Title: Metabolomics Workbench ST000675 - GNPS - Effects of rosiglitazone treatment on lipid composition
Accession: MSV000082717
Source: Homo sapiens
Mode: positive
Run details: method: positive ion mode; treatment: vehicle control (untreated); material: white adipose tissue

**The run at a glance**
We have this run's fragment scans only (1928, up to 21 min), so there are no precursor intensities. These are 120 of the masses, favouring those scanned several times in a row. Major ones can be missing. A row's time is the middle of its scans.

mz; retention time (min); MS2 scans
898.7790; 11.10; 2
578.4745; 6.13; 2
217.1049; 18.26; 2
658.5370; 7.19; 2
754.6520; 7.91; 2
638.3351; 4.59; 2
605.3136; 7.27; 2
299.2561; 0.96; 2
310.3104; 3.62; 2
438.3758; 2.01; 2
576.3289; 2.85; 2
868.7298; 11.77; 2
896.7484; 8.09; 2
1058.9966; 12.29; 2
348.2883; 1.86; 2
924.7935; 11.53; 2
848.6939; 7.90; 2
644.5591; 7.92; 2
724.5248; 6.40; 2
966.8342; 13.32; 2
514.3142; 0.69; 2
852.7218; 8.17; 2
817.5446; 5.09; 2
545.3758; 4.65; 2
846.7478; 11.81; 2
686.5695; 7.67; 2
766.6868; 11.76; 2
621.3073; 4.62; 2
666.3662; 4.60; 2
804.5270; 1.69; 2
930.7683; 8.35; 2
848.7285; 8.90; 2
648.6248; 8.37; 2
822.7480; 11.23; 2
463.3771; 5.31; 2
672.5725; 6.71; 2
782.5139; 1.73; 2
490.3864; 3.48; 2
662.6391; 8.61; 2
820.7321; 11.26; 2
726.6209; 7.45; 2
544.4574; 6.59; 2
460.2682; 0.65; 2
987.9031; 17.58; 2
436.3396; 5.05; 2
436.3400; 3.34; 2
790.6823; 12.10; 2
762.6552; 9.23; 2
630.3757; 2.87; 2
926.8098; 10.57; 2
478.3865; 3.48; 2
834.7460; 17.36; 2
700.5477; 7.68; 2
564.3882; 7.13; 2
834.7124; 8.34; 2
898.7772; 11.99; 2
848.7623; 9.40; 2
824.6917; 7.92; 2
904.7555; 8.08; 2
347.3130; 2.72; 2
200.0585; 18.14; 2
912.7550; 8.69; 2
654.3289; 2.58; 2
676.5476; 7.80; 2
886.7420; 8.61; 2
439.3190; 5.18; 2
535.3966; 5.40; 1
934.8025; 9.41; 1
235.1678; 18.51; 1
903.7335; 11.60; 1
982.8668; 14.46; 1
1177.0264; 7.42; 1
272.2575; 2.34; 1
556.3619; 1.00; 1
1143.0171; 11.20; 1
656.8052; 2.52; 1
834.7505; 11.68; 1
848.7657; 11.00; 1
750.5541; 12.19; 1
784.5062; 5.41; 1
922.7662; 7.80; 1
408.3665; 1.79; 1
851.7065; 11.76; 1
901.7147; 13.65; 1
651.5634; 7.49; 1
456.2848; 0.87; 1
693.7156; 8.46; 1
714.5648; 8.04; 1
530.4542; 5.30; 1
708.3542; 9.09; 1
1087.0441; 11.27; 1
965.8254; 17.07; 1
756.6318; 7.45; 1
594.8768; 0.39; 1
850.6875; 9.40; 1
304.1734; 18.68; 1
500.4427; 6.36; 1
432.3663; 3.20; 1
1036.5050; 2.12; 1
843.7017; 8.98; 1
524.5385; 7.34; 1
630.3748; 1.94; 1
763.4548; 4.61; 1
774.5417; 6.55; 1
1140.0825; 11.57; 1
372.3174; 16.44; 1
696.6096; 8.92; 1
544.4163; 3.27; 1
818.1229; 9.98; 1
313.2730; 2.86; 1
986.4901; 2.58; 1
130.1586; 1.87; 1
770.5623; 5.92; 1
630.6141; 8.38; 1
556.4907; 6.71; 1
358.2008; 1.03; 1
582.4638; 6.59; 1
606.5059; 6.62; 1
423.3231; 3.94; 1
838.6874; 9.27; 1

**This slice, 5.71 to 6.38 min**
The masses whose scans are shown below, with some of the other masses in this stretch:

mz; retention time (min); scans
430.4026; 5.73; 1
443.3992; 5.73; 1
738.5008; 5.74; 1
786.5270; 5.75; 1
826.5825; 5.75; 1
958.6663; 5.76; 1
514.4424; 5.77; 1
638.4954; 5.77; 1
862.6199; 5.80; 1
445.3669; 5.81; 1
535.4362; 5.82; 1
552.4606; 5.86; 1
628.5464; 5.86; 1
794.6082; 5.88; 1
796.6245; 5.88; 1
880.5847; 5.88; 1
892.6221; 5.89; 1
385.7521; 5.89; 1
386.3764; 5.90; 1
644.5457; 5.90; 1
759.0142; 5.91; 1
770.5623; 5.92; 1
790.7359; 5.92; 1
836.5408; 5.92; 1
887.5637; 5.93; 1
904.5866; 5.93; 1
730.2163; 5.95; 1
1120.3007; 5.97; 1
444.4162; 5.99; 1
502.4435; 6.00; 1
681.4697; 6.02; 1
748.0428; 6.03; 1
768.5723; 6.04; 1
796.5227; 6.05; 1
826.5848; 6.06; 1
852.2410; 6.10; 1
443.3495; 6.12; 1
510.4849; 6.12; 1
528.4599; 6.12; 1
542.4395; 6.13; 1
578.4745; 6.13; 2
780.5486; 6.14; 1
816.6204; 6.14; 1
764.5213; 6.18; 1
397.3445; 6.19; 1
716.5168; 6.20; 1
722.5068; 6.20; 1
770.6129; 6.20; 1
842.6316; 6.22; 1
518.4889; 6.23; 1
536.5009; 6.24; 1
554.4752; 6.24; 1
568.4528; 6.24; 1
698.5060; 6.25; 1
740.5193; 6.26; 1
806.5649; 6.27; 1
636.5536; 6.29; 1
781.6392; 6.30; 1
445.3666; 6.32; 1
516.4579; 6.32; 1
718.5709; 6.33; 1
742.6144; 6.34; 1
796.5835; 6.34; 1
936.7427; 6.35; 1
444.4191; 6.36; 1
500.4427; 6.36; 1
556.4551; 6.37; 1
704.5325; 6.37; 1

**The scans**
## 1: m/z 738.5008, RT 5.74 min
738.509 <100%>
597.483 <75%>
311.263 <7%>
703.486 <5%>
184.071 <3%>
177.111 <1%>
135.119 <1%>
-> Lipid: PE 36:5 (C41H72NO8P, [M+H]+).

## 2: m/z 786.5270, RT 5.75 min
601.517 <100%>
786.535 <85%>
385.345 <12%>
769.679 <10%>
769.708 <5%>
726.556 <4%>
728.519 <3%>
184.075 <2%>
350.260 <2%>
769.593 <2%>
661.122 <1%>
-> Fragments are those of a phosphatidylserine. Mass fits PS 36:3, C42H76NO10P, as [M+H]+. Sum composition; the individual chains are not resolved.
Peaks:
m/z 786.535 precursor
m/z 601.517 C39H69O4+
m/z 385.345 C27H45O+

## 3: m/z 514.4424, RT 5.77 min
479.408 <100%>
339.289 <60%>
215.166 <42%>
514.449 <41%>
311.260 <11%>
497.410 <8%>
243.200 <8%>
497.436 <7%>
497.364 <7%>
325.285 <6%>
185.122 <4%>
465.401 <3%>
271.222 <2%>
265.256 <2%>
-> The ion is C30H60NO5+. Confidence 1.00.
Peaks:
m/z 514.449 precursor
m/z 479.408 C30H55O4+ loss of H2O + NH3
m/z 339.289 C21H39O3+
m/z 311.260 C19H35O3+
m/z 215.166 C15H21N+•

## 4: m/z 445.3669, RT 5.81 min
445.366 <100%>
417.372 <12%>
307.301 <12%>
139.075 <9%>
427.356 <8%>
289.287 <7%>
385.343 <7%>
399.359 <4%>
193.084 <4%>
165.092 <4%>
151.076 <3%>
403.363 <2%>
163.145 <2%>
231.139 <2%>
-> The ion is C29H49O3+. Confidence 0.98.
Peaks:
m/z 445.366 precursor
m/z 427.356 C29H47O2+ loss of H2O
m/z 417.372 C28H49O2+ loss of CO
m/z 307.301 C21H39O+
m/z 231.139 C15H19O2+
m/z 165.092 C10H13O2+
m/z 151.076 C9H11O2+
m/z 139.075 C8H11O2+

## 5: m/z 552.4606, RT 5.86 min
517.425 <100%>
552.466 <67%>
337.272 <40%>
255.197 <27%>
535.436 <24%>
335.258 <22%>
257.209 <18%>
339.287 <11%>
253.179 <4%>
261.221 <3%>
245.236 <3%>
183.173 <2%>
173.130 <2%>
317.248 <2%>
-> [M+NH4]+ of DG 30:3, C33H58O5 (rule-based lipid annotation).
Peaks:
m/z 552.466 precursor
m/z 535.436 C33H59O5+ loss of NH3
m/z 517.425 C33H57O4+ loss of H2O + NH3
m/z 339.287 C21H39O3+
m/z 337.272 C21H37O3+
m/z 335.258 C21H35O3+
m/z 255.197 C15H27O3+

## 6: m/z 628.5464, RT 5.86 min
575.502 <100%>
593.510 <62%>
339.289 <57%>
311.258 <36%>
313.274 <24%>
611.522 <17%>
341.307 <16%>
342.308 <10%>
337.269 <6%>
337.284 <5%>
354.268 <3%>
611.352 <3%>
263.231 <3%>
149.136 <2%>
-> Ion formula probably C37H74NO6+.
Peaks:
m/z 611.522 C37H71O6+ loss of NH3
m/z 575.502 C37H67O4+ loss of 2 H2O + NH3
m/z 341.307 C21H41O3+
m/z 339.289 C21H39O3+
m/z 313.274 C19H37O3+
m/z 311.258 C19H35O3+

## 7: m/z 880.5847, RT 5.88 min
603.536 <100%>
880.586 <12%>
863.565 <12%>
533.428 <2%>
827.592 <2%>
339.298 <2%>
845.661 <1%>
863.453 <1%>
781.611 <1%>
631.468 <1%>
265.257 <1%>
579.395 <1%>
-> Fragments are those of a phosphatidylinositol. Mass fits PI 36:2, C45H83O13P, as [M+NH4]+. Sum composition; the individual chains are not resolved.
Peaks:
m/z 880.586 precursor
m/z 863.565 C45H84O13P+ loss of NH3
m/z 603.536 C39H71O4+

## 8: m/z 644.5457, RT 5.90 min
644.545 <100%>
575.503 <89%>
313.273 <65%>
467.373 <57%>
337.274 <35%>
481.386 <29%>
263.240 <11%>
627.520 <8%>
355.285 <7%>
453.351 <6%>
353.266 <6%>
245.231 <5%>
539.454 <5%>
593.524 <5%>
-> Ion formula probably C37H74NO7+.

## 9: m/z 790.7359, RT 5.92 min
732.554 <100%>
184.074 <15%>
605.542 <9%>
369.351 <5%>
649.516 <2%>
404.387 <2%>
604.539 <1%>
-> Ion formula probably C54H96NO2+. Some main peaks are unassigned, so the spectrum may be mixed.

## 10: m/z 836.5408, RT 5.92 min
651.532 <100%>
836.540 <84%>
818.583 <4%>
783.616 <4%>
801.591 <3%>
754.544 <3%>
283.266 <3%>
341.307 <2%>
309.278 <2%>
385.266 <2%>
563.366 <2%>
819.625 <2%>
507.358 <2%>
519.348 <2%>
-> Level 3: PS 40:6 | C46H78NO10P | [M+H]+.

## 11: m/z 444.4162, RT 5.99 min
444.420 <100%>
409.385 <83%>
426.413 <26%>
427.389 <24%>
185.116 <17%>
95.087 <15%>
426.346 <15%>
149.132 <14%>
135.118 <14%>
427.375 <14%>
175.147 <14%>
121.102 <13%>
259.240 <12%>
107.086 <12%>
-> Tentative formulas, best first: C30H54NO+ 0.79. Under C30H54NO+: assigned product ions: 426.413 C30H52N+, 409.385 C30H49+, 175.147 C13H19+, 149.132 C11H17+, 121.102 C9H13+, 107.086 C8H11+.

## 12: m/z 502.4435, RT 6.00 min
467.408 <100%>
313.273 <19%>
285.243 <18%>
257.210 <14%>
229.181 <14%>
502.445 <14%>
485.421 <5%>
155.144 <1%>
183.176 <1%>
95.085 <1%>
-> Ion C29H60NO5+, likely [M+NH4]+ of C29H56O5; structure open. Confidence 0.99.
Peaks:
m/z 502.445 precursor
m/z 485.421 C29H57O5+ loss of NH3
m/z 467.408 C29H55O4+ loss of H2O + NH3
m/z 313.273 C19H37O3+
m/z 285.243 C17H33O3+
m/z 257.210 C15H29O3+
m/z 229.181 C13H25O3+

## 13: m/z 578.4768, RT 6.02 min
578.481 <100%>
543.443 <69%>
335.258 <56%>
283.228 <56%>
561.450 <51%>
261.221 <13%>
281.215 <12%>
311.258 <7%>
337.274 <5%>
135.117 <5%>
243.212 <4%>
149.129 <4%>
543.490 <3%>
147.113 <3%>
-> DG 14:1_18:3, C35H60O5, [M+NH4]+; diacylglycerol by its class-specific fragments. Chain lengths come from the fragments; sn-positions and double-bond positions are open.
Peaks:
m/z 578.481 precursor
m/z 561.450 C35H61O5+ loss of NH3
m/z 543.443 C35H59O4+ loss of H2O + NH3
m/z 337.274 C21H37O3+
m/z 335.258 C21H35O3+
m/z 311.258 C19H35O3+
m/z 283.228 C17H31O3+
m/z 281.215 C20H27N+•
m/z 261.221 C18H29O+
m/z 243.212 C18H27+
m/z 135.117 C10H15+

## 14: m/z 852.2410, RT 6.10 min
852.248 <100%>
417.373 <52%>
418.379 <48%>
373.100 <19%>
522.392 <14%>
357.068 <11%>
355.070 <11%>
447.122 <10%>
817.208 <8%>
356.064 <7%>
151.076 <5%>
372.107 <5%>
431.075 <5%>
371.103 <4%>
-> Neutral losses: H2O + NH3 to 817.208. By mass alone: 151.076 C9H11O2+.

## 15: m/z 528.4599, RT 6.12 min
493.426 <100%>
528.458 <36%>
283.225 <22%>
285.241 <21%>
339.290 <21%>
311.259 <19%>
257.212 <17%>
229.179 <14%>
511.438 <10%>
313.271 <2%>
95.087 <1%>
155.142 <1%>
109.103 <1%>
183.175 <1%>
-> Level 3: DG 28:1 | C31H58O5 | [M+NH4]+.
Peaks:
m/z 528.458 precursor
m/z 511.438 C31H59O5+ loss of NH3
m/z 493.426 C31H57O4+ loss of H2O + NH3
m/z 339.290 C21H39O3+
m/z 311.259 C19H35O3+
m/z 285.241 C17H33O3+
m/z 283.225 C17H31O3+
m/z 257.212 C15H29O3+
m/z 229.179 C13H25O3+

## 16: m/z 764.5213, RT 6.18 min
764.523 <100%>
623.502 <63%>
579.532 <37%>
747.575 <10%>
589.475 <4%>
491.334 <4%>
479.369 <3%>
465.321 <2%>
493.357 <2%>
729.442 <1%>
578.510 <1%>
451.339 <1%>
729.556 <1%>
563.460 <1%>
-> Level 3: PE 38:6 | C43H74NO8P | [M+H]+.
Peaks:
m/z 764.523 precursor
m/z 589.475 C37H66O3P+
m/z 579.532 C37H71O4+

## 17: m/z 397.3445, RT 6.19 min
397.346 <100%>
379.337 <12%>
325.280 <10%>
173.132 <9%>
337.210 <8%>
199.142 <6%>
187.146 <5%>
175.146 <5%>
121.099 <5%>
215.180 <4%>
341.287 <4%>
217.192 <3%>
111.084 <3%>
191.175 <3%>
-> The ion is C28H45O+.

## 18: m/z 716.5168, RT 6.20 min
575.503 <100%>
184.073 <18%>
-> The ion is C39H75NO8P+. Confidence 0.95.
Peaks:
m/z 575.503 C37H67O4+
m/z 184.073 C5H15NO4P+

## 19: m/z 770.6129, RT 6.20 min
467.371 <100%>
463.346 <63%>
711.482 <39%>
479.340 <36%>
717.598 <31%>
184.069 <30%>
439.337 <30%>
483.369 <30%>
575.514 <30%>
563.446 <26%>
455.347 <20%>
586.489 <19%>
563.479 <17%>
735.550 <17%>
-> Ion formula probably C43H85N3O6P+.

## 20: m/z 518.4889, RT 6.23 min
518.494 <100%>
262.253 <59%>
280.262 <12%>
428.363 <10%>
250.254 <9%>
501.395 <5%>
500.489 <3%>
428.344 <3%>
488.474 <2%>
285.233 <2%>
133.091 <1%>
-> Tentatively the lipid Cer 34:2;O2 (C34H65NO3, [M+H-H2O]+). Confidence 0.56.
Peaks:
m/z 518.494 precursor
m/z 280.262 C18H34NO+
m/z 262.253 C18H32N+
m/z 250.254 C17H32N+

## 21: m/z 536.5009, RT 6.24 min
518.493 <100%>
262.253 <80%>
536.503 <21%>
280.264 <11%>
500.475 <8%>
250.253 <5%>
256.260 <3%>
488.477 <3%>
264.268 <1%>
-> Elutes with scan 20, and together they fit one molecule, C34H65NO3, as [M+H-H2O]+ there and [M+H]+ here. The ion is then C34H66NO3+.
Peaks:
m/z 536.503 precursor
m/z 518.493 C34H64NO2+ loss of H2O
m/z 280.264 C18H34NO+
m/z 262.253 C18H32N+
m/z 250.253 C17H32N+

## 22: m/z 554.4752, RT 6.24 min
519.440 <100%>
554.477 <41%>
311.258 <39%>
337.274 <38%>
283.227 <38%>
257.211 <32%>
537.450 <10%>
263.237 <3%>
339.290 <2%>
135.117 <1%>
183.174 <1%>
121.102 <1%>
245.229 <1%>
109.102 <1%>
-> diacylglycerol; DG 30:2; C33H60O5; [M+NH4]+. Only the total of carbons and double bonds is known.
Peaks:
m/z 554.477 precursor
m/z 537.450 C33H61O5+ loss of NH3
m/z 519.440 C33H59O4+ loss of H2O + NH3
m/z 337.274 C21H37O3+
m/z 311.258 C19H35O3+
m/z 283.227 C17H31O3+
m/z 257.211 C15H29O3+

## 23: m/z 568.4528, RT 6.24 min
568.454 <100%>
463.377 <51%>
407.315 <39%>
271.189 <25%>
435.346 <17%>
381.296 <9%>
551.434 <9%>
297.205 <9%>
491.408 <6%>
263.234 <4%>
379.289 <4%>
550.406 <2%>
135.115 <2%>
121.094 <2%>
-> Level 3: TG 30:2 | C33H58O6 | [M+NH4]+. Only the total of carbons and double bonds is known.
Peaks:
m/z 568.454 precursor
m/z 551.434 C33H59O6+ loss of NH3
m/z 491.408 C31H55O4+ loss of C2H7NO2
m/z 463.377 C29H51O4+
m/z 435.346 C27H47O4+
m/z 407.315 C25H43O4+
m/z 297.205 C17H29O4+
m/z 271.189 C15H27O4+

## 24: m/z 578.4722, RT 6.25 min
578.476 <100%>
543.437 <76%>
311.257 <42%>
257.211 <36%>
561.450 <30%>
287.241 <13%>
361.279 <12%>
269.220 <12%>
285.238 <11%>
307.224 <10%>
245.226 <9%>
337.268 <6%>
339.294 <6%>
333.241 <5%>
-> diacylglycerol; DG 32:4; C35H60O5; [M+NH4]+.
Peaks:
m/z 578.476 precursor
m/z 561.450 C35H61O5+ loss of NH3
m/z 333.241 C21H33O3+
m/z 311.257 C19H35O3+
m/z 257.211 C15H29O3+
m/z 245.226 C18H29+

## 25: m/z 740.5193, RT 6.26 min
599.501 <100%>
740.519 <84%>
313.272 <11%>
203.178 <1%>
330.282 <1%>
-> The ion is C41H75NO8P+. Confidence 1.00.
Peaks:
m/z 740.519 precursor
m/z 599.501 C39H67O4+

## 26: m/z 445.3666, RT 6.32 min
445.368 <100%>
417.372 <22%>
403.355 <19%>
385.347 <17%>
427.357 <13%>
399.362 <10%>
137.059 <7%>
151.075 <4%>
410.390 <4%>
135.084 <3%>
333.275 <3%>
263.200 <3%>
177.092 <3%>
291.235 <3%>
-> The ion is C29H49O3+. Confidence 0.97. Class: Prenol lipids.
Peaks:
m/z 445.368 precursor
m/z 427.357 C29H47O2+ loss of H2O
m/z 417.372 C28H49O2+ loss of CO
m/z 403.355 C27H47O2+ loss of C2H2O
m/z 399.362 C28H47O+ loss of CH2O2
m/z 385.347 C27H45O+ loss of C2H4O2
m/z 263.200 C17H27O2+
m/z 177.092 C11H13O2+
m/z 151.075 C9H11O2+
m/z 137.059 C8H9O2+

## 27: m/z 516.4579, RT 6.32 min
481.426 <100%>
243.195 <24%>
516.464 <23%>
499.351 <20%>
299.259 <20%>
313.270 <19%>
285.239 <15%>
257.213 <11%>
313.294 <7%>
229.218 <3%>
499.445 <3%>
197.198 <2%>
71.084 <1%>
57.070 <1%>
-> Ion formula probably C30H62NO5+.
Peaks:
m/z 516.464 precursor
m/z 481.426 C30H57O4+ loss of H2O + NH3
m/z 299.259 C18H35O3+
m/z 257.213 C15H29O3+
m/z 243.195 C14H27O3+

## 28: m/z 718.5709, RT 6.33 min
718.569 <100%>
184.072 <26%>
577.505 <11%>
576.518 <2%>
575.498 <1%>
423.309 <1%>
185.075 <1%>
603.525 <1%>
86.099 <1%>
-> Level 3: PC O-32:1 | C40H80NO7P | [M+H]+. Only the total of carbons and double bonds is known.
Peaks:
m/z 718.569 precursor
m/z 184.072 C5H15NO4P+

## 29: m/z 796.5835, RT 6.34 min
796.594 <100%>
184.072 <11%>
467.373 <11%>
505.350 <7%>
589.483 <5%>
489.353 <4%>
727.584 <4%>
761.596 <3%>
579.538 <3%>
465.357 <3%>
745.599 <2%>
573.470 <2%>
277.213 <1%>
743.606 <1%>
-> Level 4: C45H83NO8P+.
Peaks:
m/z 796.594 precursor
m/z 589.483 C37H65O5+
m/z 489.353 C30H50O3P+
m/z 467.373 C28H51O5+
m/z 465.357 C28H49O5+

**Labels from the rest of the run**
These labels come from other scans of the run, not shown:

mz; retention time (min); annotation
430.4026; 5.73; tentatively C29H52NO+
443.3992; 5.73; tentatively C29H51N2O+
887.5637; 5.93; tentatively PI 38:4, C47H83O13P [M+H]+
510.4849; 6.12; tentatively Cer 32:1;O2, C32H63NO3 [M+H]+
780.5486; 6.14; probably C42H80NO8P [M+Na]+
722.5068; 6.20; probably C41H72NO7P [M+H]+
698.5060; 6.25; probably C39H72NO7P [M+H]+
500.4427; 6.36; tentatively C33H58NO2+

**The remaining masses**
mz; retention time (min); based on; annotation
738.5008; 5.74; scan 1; PE 36:5, C41H72NO8P [M+H]+
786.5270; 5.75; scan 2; PS 36:3, C42H76NO10P [M+H]+
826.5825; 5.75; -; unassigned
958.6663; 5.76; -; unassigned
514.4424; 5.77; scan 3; C30H60NO5+
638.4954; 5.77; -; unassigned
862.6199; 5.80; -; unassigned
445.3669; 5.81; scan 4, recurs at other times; C29H49O3+ (perhaps background, or a peak's tail)
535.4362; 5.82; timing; probably [M+H]+ of the molecule that gives 552.4606 (DG 30:3)
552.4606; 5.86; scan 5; DG 30:3, C33H58O5 [M+NH4]+
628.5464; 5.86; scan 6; tentatively C37H74NO6+
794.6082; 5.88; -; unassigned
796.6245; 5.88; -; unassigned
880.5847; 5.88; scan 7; PI 36:2, C45H83O13P [M+NH4]+
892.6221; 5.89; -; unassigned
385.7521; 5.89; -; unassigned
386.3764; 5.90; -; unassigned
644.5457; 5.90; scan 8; tentatively C37H74NO7+
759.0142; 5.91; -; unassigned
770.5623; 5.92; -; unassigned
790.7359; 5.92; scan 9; tentatively C54H96NO2+ (the spectrum may be mixed)
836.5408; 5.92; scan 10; PS 40:6, C46H78NO10P [M+H]+
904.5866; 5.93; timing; probably [M+NH4]+ of the molecule that gives 887.5637 (tentatively PI 38:4)
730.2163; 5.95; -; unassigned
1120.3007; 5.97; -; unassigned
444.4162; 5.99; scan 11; unassigned
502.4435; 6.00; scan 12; probably C29H56O5 [M+NH4]+
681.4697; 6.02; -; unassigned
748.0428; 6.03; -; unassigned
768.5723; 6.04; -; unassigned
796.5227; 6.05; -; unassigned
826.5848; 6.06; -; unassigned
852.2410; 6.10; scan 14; unassigned
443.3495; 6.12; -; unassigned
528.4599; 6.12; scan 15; DG 28:1, C31H58O5 [M+NH4]+
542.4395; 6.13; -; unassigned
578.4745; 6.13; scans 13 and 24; DG 14:1_18:3, C35H60O5 [M+NH4]+
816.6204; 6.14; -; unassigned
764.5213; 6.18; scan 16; PE 38:6, C43H74NO8P [M+H]+
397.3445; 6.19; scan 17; probably C28H45O+
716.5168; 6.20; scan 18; C39H75NO8P+
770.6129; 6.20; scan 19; tentatively C43H85N3O6P+
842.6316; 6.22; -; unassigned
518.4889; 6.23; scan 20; tentatively Cer 34:2;O2, C34H65NO3 [M+H-H2O]+
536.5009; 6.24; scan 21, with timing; probably [M+H]+ of the molecule that gives 518.4889 (tentatively Cer 34:2;O2)
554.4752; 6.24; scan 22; DG 30:2, C33H60O5 [M+NH4]+
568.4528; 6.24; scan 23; TG 30:2, C33H58O6 [M+NH4]+
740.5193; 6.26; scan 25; C41H75NO8P+
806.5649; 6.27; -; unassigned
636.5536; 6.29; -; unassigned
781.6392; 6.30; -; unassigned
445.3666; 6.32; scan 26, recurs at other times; C29H49O3+ (perhaps background, or a peak's tail)
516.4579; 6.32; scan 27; tentatively C30H62NO5+
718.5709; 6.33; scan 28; PC O-32:1, C40H80NO7P [M+H]+
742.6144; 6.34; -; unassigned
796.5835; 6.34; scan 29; C45H83NO8P+
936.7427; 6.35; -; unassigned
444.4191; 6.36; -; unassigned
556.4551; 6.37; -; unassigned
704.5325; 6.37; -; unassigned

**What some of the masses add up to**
- At 5.86 min, 2 masses probably come from one molecule, DG 30:3 (C33H58O5): 552.4606 [M+NH4]+ and 535.4362 [M+H]+.
- At 5.93 min, 2 masses probably come from one molecule, tentatively PI 38:4 (C47H83O13P): 887.5637 [M+H]+ and 904.5866 [M+NH4]+.
- At 6.23 min, 2 masses probably come from one molecule, tentatively Cer 34:2;O2 (C34H65NO3): 518.4889 [M+H-H2O]+ and 536.5009 [M+H]+.